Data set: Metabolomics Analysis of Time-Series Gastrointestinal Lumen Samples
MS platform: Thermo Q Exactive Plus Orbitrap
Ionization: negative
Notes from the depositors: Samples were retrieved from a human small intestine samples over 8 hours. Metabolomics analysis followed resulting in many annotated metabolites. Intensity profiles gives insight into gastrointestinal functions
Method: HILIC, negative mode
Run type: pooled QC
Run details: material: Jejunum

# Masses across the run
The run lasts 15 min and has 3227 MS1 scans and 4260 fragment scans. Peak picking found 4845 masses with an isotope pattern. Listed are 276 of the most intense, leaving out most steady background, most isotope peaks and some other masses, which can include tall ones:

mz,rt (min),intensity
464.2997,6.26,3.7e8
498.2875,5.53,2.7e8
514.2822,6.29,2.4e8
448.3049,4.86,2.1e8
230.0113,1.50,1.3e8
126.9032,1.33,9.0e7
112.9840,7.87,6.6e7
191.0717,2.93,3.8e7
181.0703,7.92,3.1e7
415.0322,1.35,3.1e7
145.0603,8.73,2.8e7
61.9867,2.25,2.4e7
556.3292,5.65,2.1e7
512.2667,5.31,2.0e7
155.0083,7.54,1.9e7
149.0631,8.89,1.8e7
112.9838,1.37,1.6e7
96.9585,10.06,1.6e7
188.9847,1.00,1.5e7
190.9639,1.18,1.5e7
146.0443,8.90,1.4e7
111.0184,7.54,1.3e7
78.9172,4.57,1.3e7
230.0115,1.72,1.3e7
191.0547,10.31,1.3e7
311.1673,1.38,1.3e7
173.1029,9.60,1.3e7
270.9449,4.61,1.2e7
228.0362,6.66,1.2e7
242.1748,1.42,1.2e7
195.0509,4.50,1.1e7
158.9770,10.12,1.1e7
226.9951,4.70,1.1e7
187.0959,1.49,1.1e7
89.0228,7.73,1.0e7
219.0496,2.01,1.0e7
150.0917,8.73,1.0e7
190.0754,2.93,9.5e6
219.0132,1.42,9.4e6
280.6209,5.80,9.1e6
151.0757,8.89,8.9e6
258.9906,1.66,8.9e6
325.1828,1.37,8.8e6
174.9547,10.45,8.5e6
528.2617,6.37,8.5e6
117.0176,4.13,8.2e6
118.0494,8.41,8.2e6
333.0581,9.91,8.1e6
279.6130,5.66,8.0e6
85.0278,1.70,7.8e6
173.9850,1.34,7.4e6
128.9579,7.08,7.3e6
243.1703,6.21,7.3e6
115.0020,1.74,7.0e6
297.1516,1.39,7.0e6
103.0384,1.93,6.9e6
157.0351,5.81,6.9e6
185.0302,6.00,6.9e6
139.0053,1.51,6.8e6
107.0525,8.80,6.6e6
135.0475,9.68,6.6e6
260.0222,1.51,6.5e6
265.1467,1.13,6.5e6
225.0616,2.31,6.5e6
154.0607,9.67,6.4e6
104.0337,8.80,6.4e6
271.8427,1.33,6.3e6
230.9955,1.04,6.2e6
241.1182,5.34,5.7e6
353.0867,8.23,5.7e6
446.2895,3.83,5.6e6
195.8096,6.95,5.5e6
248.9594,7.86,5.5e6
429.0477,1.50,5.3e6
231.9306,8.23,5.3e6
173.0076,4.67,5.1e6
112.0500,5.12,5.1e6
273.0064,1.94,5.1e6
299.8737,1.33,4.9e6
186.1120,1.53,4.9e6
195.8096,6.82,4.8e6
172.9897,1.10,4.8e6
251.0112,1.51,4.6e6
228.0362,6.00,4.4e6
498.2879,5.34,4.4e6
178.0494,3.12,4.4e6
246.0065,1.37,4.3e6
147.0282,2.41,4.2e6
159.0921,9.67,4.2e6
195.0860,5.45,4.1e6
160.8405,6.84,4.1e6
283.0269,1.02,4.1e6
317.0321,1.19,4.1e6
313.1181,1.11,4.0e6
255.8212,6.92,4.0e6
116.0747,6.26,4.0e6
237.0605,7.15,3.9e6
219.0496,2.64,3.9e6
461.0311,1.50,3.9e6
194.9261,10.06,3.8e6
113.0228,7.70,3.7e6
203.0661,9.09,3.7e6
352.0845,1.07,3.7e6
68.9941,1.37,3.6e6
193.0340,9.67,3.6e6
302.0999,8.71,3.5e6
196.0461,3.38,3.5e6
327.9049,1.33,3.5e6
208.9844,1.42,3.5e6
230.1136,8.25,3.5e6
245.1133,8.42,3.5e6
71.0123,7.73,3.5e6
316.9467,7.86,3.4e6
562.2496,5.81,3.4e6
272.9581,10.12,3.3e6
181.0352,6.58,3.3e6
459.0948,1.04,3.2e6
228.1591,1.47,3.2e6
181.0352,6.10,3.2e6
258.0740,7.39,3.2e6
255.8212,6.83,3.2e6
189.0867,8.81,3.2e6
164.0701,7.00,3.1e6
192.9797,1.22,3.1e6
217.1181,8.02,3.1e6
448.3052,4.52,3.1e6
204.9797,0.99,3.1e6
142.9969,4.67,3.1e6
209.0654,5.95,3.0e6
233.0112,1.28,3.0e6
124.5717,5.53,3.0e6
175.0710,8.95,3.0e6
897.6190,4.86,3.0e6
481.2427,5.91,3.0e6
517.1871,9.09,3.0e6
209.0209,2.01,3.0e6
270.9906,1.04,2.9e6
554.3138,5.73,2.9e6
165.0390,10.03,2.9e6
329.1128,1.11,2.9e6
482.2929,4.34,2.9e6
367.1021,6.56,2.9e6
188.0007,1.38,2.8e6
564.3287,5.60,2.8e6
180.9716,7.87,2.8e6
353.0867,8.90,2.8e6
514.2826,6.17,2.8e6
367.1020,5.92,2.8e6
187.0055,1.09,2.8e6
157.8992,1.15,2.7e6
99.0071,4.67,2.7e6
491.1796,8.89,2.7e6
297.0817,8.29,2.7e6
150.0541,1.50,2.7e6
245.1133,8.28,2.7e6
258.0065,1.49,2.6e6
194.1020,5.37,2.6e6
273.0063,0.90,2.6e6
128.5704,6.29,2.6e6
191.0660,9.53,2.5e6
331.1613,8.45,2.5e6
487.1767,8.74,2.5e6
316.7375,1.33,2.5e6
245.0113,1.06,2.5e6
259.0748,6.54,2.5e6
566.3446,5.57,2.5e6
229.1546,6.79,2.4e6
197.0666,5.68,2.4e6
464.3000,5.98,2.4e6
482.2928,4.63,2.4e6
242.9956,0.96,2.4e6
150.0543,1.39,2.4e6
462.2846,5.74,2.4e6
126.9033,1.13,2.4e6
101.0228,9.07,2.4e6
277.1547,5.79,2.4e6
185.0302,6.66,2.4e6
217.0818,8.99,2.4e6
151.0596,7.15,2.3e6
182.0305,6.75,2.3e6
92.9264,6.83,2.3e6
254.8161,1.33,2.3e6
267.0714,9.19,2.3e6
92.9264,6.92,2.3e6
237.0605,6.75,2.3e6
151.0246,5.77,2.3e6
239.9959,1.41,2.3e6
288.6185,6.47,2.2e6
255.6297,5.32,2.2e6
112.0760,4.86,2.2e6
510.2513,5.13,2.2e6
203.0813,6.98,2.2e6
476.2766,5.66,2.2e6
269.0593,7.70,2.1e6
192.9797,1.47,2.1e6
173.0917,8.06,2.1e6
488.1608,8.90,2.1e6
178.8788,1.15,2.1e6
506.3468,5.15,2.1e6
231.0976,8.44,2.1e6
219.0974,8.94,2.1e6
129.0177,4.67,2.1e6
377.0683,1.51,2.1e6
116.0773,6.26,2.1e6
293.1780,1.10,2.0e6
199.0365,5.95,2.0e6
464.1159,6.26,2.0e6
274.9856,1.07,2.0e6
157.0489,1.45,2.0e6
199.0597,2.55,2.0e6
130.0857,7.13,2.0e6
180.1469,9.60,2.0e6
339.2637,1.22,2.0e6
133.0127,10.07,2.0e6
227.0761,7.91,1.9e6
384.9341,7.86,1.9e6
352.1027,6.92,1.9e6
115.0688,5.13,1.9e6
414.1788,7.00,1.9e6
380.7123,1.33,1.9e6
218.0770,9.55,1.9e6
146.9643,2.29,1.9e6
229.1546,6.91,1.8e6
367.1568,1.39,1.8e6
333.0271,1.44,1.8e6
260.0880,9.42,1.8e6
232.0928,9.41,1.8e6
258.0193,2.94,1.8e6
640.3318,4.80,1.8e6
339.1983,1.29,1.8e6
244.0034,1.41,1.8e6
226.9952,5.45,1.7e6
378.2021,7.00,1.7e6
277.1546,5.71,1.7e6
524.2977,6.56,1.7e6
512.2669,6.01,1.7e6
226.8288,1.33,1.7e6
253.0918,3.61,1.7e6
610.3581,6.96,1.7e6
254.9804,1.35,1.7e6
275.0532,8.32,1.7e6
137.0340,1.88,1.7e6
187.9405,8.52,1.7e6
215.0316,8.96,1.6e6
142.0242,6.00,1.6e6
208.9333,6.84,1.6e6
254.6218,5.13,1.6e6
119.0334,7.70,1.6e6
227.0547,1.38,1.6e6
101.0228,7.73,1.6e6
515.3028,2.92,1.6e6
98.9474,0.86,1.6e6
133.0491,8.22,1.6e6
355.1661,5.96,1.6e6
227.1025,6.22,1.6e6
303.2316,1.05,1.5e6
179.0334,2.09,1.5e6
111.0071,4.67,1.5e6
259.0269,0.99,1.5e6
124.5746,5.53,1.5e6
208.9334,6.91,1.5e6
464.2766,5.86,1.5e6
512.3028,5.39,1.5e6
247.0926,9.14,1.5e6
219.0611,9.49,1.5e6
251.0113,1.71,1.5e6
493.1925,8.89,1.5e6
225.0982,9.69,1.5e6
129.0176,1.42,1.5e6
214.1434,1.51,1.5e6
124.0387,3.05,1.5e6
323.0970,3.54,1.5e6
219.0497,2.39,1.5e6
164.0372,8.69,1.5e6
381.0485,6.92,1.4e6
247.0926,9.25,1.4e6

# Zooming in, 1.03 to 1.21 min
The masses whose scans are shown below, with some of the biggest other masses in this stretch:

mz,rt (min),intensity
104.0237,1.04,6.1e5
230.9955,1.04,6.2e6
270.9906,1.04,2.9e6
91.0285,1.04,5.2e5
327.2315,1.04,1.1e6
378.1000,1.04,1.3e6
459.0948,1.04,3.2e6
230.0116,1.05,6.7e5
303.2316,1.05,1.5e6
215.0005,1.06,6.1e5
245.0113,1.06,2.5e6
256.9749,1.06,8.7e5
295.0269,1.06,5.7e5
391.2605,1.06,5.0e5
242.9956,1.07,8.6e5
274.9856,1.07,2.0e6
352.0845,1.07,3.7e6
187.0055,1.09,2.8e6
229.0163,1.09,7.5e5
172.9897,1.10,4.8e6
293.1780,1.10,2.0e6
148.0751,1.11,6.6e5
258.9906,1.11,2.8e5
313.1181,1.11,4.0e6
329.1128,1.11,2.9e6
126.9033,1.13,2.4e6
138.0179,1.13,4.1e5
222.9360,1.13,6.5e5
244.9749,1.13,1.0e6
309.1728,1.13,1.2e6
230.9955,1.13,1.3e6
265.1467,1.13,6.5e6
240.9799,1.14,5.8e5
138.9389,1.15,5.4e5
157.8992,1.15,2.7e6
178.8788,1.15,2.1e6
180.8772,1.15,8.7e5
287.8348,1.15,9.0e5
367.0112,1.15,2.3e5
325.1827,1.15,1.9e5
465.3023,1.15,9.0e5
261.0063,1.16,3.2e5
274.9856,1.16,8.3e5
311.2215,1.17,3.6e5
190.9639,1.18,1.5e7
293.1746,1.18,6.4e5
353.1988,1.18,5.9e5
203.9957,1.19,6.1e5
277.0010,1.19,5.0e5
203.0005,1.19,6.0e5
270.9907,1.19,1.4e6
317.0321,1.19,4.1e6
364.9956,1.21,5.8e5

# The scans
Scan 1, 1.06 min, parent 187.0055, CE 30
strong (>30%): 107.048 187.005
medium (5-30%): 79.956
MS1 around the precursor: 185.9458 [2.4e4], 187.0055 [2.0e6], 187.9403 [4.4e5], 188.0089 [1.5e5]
Likely formula C7H8O4S ([M-H]-, ion C7H7O4S-). (p = 0.97).
Structure candidates for C7H8O4S [M-H]-, most likely first: 0.08 p-Cresol sulfate, Cc1ccc(OS(=O)(=O)O)cc1; 0.08 o-cresol sulfate, Cc1ccccc1OS(=O)(=O)O; 0.06 1-methyl-4-oxocyclohexa-2,5-diene-1-sulfonic acid, CC1(S(=O)(=O)O)C=CC(=O)C=C1; 0.05 3-prop-2-enylfuran-2-sulfonic acid, C=CCc1ccoc1S(=O)(=O)O; 0.05 4-methyl-5-oxocyclohexa-1,3-diene-1-sulfonic acid, CC1=CC=C(S(=O)(=O)O)CC1=O; 0.68 none of these
Annotated peaks: m/z 107.048 C7H7O- (loss of SO3); m/z 187.005 C7H7O4S- precursor

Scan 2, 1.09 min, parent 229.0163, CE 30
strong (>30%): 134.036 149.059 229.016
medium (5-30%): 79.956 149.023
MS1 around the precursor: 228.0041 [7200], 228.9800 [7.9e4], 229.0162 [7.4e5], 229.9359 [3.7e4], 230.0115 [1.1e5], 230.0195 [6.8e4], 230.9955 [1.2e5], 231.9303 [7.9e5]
Likely formula C9H10O5S ([M-H]-, ion C9H9O5S-). (p = 1.00). Likely class: Organic sulfuric acids and derivatives.
Structure candidates for C9H10O5S [M-H]-, most likely first: 0.49 4-vinylguaiacol sulfate, C=Cc1ccc(OS(=O)(=O)O)c(OC)c1; 0.51 none of these
Annotated peaks: m/z 149.023 C8H5O3- (loss of CH4O2S); m/z 149.059 C9H9O2- (loss of SO3); m/z 229.016 C9H9O5S- precursor

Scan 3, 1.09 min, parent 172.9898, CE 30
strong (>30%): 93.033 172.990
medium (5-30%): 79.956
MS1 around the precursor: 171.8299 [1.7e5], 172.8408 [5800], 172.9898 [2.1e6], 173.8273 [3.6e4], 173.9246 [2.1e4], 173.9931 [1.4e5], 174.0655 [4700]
Phenylsulfate, O=S(=O)(O)Oc1ccccc1; C6H6O4S, [M-H]-. No standard was run. (p = 0.91). Likely class: Organic sulfuric acids and derivatives.
Structure candidates for C6H6O4S [M-H]-, most likely first: 0.91 Phenylsulfate, O=S(=O)(O)Oc1ccccc1; 0.09 none of these
Annotated peaks: m/z 93.033 C6H5O- from *Oc1ccccc1; m/z 172.990 C6H5O4S- precursor

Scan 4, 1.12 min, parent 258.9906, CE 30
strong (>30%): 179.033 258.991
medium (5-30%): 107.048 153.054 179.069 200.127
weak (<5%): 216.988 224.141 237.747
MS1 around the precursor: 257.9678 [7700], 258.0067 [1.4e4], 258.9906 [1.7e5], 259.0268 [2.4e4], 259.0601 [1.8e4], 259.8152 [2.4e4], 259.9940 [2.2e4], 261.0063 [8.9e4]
Likely formula C9H8O7S ([M-H]-, ion C9H7O7S-). (p = 0.99).
Annotated peaks: m/z 107.048 C7H7O- (loss of C2O6S); m/z 179.033 C9H7O4- (loss of SO3); m/z 258.991 C9H7O7S- precursor

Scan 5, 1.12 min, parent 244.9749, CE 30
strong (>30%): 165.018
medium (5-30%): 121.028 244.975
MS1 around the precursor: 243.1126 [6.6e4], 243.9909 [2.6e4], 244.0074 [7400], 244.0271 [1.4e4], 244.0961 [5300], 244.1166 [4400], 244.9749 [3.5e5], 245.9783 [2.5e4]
Likely formula C8H6O7S ([M-H]-, ion C8H5O7S-). (p = 1.00).
Structure candidates for C8H6O7S [M-H]-, most likely first: 0.06 3-sulfooxycarbonylbenzoic acid, O=C(O)c1cccc(C(=O)OS(=O)(=O)O)c1; 0.04 O=Cc1cc(OS(=O)(=O)O)cc(C(=O)O)c1 (in silico); 0.03 4-sulfooxycarbonylbenzoic acid, O=C(O)c1ccc(C(=O)OS(=O)(=O)O)cc1; 0.03 O=Cc1ccc(OS(=O)(=O)O)c(C(=O)O)c1 (in silico); 0.84 none of these
Annotated peaks: m/z 121.028 C7H5O2- (loss of CO5S); m/z 165.018 C8H5O4- (loss of SO3); m/z 244.975 C8H5O7S- precursor

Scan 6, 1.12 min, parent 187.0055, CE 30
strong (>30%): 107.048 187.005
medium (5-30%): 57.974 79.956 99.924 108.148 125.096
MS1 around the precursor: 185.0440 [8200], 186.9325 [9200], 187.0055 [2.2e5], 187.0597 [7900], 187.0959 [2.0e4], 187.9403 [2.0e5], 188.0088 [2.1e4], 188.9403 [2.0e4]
Likely formula C7H8O4S ([M-H]-, ion C7H7O4S-). (p = 0.96).
Structure candidates for C7H8O4S [M-H]-, most likely first: 0.35 p-Cresol sulfate, Cc1ccc(OS(=O)(=O)O)cc1; 0.05 o-cresol sulfate, Cc1ccccc1OS(=O)(=O)O; 0.60 none of these
Annotated peaks: m/z 107.048 C7H7O- (loss of SO3); m/z 187.005 C7H7O4S- precursor

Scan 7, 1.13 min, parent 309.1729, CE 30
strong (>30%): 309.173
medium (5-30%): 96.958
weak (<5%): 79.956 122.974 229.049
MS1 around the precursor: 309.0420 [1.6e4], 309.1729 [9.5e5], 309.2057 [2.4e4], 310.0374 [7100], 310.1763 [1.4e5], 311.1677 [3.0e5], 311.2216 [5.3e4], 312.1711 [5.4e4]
Likely C12-ae1s (tentative), CCCCCCCCCCCCOCCOS(=O)(=O)O or a close isomer (C14H30O5S, [M-H]-). (p = 0.81). Likely class: Organic sulfuric acids and derivatives.
Annotated peaks: m/z 96.958 HO4S-; m/z 122.974 C2H3O4S- (loss of C12H26O); m/z 309.173 C14H29O5S- precursor

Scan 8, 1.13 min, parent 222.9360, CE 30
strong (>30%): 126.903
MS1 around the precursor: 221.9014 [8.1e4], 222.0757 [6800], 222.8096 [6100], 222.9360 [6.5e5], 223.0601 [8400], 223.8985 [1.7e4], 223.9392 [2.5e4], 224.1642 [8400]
Likely inorganic or metal-containing ion. (p = 0.65)

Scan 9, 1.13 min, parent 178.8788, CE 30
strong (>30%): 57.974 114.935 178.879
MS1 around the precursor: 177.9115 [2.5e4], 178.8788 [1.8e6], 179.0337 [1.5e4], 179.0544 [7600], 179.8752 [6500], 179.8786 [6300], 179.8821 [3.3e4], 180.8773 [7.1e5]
Likely inorganic or metal-containing ion. A better scan would help confirm this. (p = 0.77)

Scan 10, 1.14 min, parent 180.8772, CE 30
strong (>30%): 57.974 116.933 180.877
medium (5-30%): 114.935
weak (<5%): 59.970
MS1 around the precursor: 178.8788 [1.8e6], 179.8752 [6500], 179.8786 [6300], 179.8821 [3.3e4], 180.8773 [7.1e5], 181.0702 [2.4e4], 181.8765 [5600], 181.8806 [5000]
Likely inorganic or metal-containing ion. (p = 0.80)

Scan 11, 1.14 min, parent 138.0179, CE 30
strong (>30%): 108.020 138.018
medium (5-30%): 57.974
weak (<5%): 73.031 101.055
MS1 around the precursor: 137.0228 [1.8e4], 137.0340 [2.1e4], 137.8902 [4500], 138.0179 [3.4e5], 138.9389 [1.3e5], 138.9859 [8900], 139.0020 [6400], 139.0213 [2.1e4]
Best ion formula, uncertain: C6H4NO3-.

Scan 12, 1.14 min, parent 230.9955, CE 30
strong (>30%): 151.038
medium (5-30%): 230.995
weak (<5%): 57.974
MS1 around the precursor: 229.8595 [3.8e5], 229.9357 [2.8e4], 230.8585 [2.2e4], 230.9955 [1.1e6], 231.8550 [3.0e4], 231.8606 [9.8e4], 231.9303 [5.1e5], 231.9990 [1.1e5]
Likely formula C8H8O6S ([M-H]-, ion C8H7O6S-). (p = 0.75).
Annotated peaks: m/z 151.038 C8H7O3- (loss of SO3); m/z 230.995 C8H7O6S- precursor

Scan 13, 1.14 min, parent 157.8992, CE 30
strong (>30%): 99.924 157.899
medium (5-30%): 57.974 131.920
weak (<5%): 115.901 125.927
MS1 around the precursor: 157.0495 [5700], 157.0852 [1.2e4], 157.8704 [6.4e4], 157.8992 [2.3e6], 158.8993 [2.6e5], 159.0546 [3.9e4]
Likely inorganic or metal-containing ion. (p = 0.80)

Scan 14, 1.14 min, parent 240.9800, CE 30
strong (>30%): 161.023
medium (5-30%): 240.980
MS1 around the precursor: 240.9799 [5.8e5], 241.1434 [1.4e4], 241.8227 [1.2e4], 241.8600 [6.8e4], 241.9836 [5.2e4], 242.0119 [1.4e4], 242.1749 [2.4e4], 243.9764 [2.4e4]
[M-H]- of C9H6O6S; a weak lead is Umbelliferone sulfate, O=c1ccc2ccc(OS(=O)(=O)O)cc2o1 or something close to it. (p = 0.53).
Structure candidates for C9H6O6S [M-H]-, most likely first: 0.43 Umbelliferone sulfate, O=c1ccc2ccc(OS(=O)(=O)O)cc2o1; 0.57 none of these
Annotated peaks: m/z 161.023 C9H5O3- (loss of SO3); m/z 240.980 C9H5O6S- precursor

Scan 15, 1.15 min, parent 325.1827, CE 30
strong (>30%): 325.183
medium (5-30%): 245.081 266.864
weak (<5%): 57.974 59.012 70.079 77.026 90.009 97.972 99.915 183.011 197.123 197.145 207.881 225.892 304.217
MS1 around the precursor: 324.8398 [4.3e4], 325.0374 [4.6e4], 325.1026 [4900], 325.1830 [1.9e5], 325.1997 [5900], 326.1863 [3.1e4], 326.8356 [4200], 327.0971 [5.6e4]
Ion formula C18H29O3S-; adduct and structure open. A better scan would help confirm this.

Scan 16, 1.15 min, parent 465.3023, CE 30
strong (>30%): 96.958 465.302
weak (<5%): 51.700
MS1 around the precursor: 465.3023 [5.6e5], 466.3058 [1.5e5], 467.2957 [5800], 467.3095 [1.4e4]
Likely formula C27H46O4S ([M-H]-, ion C27H45O4S-). (p = 0.86). Likely class: Steroids and steroid derivatives. A better scan would help confirm this.
Structure candidates for C27H46O4S [M-H]-, most likely first: 0.35 cholesterol sulfate, CC(C)CCCC(C)C1CCC2C3CC=C4CC(OS(=O)(=O)O)CCC4(C)C3CCC12C; 0.10 CC(CCC(C)(C)C)C1CCC2C3CC=C4CC(OS(=O)(=O)O)CCC4(C)C3CCC12C; 0.09 CC(C)CCCC(C)C1CC2C3CC=C4CC(OS(=O)(=O)O)CCC4(C)C3CCC2(C)C1; 0.06 CC(C)CCCC(C)C1CCC2C3CC=C4CCCC(OS(=O)(=O)O)C4(C)C3CCC12C; 0.04 CCCCCCCCC1CCC2C3CC=C4CC(OS(=O)(=O)O)CCC4(C)C3CCC12C; 0.36 none of these
Annotated peaks: m/z 96.958 HO4S-; m/z 465.302 C27H45O4S- precursor

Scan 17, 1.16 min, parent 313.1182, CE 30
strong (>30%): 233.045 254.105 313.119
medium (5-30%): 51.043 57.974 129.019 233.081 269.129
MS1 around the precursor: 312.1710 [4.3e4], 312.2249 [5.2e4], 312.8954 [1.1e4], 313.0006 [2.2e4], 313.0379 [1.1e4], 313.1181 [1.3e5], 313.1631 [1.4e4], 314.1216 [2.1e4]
Ion formula C17H17N2O4-; adduct and structure open. (p = 0.90).
Structure candidates for C17H18N2O4 [M-H]-, most likely first: 0.07 COc1ccc2[nH]c3c(c2c1)CCN1C(=O)CC(C(=O)O)C31C (in silico); 0.05 C=CC1=C(C)C(=Cc2[nH]c(C=O)c(CCC(=O)O)c2C)NC1=O; 0.03 CCC1=C(C)C(=O)n2c1cc1c(C)c(CC(=O)O)c(C)n1c2=O; 0.85 none of these
Annotated peaks: m/z 129.019 C5H5O4- (loss of C12H12N2); m/z 233.081 C13H13O4- (loss of C4H4N2); m/z 269.129 C16H17N2O2- (loss of CO2); m/z 313.119 C17H17N2O4- precursor

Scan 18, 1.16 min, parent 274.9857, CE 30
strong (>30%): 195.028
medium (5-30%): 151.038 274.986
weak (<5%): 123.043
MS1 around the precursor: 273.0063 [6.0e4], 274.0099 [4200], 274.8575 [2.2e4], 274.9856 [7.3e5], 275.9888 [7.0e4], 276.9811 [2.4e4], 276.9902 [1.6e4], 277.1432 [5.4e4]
Likely formula C9H8O8S ([M-H]-, ion C9H7O8S-). (p = 1.00).
Structure candidates for C9H8O8S [M-H]-, most likely first: 0.13 3-[4-hydroxy-3-(sulfooxy)phenyl]-2-oxopropanoic acid, O=C(O)C(=O)Cc1ccc(O)c(OS(=O)(=O)O)c1; 0.03 3-(4,5-dihydroxy-2-sulfooxyphenyl)prop-2-enoic acid, O=C(O)C=Cc1cc(O)c(O)cc1OS(=O)(=O)O; 0.84 none of these
Annotated peaks: m/z 151.038 C8H7O3- (loss of CO5S); m/z 195.028 C9H7O5- (loss of SO3); m/z 274.986 C9H7O8S- precursor

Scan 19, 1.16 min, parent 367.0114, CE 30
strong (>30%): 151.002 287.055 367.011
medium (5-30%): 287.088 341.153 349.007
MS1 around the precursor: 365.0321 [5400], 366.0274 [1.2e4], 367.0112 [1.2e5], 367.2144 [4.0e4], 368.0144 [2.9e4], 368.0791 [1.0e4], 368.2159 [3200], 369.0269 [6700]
Likely formula C15H12O9S ([M-H]-, ion C15H11O9S-). (p = 0.93). Likely class: Flavonoids. A better scan would help confirm this.
Structure candidates for C15H12O9S [M-H]-, most likely first: 0.05 O=C1CC(c2ccc(O)c(OS(=O)(=O)O)c2)Oc2cc(O)cc(O)c21 (in silico); 0.05 O=C1CC(c2ccc(OS(=O)(=O)O)c(O)c2)Oc2cc(O)cc(O)c21 (in silico); 0.90 none of these
Annotated peaks: m/z 287.055 C15H11O6- (loss of SO3); m/z 367.011 C15H11O9S- precursor

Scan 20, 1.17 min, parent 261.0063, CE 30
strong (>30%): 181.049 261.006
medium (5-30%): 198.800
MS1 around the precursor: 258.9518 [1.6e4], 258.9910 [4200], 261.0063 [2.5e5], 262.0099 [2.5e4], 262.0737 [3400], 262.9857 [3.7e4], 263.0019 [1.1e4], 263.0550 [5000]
Likely formula C9H10O7S ([M-H]-, ion C9H9O7S-). (p = 0.83).
Annotated peaks: m/z 181.049 C9H9O4- (loss of SO3); m/z 261.006 C9H9O7S- precursor

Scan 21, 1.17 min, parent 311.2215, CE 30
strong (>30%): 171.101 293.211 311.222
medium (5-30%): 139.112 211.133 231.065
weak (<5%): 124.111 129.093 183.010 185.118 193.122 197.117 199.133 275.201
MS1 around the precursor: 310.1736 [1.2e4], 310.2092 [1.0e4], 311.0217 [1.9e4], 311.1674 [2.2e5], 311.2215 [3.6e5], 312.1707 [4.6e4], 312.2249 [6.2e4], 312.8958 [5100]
Likely formula C18H32O4 ([M-H]-, ion C18H31O4-). (p = 0.94).
Structure candidates for C18H32O4 [M-H]-, most likely first: 0.18 CCCCCC1OC1CC1OC1CCCCCCCC(=O)O; 0.82 none of these
Annotated peaks: m/z 139.112 C9H15O- (loss of C9H16O3); m/z 171.101 C9H15O3- (loss of C9H16O); m/z 185.118 C10H17O3- (loss of C8H14O); m/z 193.122 C12H17O2- (loss of C6H14O2); m/z 197.117 C11H17O3- (loss of C7H14O); m/z 199.133 C11H19O3- (loss of C7H12O); m/z 211.133 C12H19O3- (loss of C6H12O); m/z 275.201 C18H27O2- (loss of 2 H2O); m/z 293.211 C18H29O3- (loss of H2O); m/z 311.222 C18H31O4- precursor

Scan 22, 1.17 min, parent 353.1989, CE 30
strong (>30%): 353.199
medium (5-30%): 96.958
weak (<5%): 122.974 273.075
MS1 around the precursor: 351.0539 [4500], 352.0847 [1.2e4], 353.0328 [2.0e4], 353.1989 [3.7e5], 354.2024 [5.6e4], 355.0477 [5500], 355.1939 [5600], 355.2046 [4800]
Best ion formula, uncertain: C16H33O6S-. (p = 0.74).
Structure candidates for C16H34O6S [M-H]-, most likely first: 0.11 2-(2-dodecoxyethoxy)ethyl hydrogen sulfate, CCCCCCCCCCCCOCCOCCOS(=O)(=O)O; 0.89 none of these
Annotated peaks: m/z 96.958 HO4S-; m/z 353.199 C16H33O6S- precursor

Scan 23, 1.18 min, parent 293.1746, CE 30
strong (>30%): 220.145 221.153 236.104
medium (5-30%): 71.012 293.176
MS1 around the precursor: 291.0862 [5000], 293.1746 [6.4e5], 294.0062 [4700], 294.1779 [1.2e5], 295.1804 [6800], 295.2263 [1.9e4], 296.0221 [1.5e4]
Likely formula C17H26O4 ([M-H]-, ion C17H25O4-). (p = 0.99).
Structure candidates for C17H26O4 [M-H]-, most likely first: 0.37 CC(C)(C)C1=CC(O)(CCC(=O)O)C=C(C(C)(C)C)C1=O; 0.04 CCOC(=O)C1=CC(O)(C(C)(C)C)C(=O)C(C(C)(C)C)=C1; 0.04 (3,5-ditert-butyl-4-hydroxyphenyl) 3-hydroxypropanoate, CC(C)(C)c1cc(OC(=O)CCO)cc(C(C)(C)C)c1O; 0.55 none of these
Annotated peaks: m/z 71.012 C3H3O2-; m/z 221.153 C14H21O2- (loss of C3H4O2)

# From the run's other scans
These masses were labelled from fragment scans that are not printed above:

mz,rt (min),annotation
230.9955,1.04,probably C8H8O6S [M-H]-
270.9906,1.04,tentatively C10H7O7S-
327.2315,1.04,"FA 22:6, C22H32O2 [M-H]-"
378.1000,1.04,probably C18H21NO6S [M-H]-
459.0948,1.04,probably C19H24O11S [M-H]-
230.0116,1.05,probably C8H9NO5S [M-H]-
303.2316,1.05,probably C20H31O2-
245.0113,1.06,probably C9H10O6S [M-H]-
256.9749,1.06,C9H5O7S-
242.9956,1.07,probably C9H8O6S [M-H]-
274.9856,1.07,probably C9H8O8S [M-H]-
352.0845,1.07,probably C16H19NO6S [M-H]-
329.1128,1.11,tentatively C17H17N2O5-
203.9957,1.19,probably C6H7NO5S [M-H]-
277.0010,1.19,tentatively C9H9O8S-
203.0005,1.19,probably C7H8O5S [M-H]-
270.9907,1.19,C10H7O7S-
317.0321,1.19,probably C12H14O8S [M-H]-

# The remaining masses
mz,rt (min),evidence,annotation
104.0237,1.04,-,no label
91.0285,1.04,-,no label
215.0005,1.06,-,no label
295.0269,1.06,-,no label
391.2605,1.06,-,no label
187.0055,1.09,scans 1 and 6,probably C7H8O4S [M-H]-
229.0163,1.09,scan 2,probably C9H10O5S [M-H]-
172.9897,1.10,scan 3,"Phenylsulfate, C6H6O4S [M-H]-"
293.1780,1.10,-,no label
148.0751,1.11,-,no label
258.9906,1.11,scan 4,probably C9H8O7S [M-H]-
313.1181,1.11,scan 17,C17H17N2O4-
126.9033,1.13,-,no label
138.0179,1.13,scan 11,tentatively C6H4NO3-
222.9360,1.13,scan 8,probably an inorganic or metal-containing ion
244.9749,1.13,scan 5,probably C8H6O7S [M-H]-
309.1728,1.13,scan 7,"likely C12-ae1s (tentative) or an isomer, C14H30O5S [M-H]-, usually a lab contaminant"
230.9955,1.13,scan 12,probably C8H8O6S [M-H]-
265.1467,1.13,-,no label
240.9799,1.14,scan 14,"tentatively Umbelliferone sulfate or an isomer, C9H6O6S [M-H]-"
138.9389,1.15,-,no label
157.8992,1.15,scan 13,probably an inorganic or metal-containing ion
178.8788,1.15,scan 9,probably an inorganic or metal-containing ion
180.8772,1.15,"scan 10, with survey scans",probably an isotope peak of 178.8788
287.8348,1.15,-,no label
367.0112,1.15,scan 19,probably C15H12O9S [M-H]-
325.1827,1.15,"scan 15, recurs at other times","probably C18H29O3S- (perhaps background, or a peak's tail)"
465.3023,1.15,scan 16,probably C27H46O4S [M-H]-
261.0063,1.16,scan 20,probably C9H10O7S [M-H]-
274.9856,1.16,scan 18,probably C9H8O8S [M-H]-
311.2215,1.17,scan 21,probably C18H32O4 [M-H]-
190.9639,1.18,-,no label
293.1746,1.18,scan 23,probably C17H26O4 [M-H]-
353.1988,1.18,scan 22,tentatively C16H33O6S-
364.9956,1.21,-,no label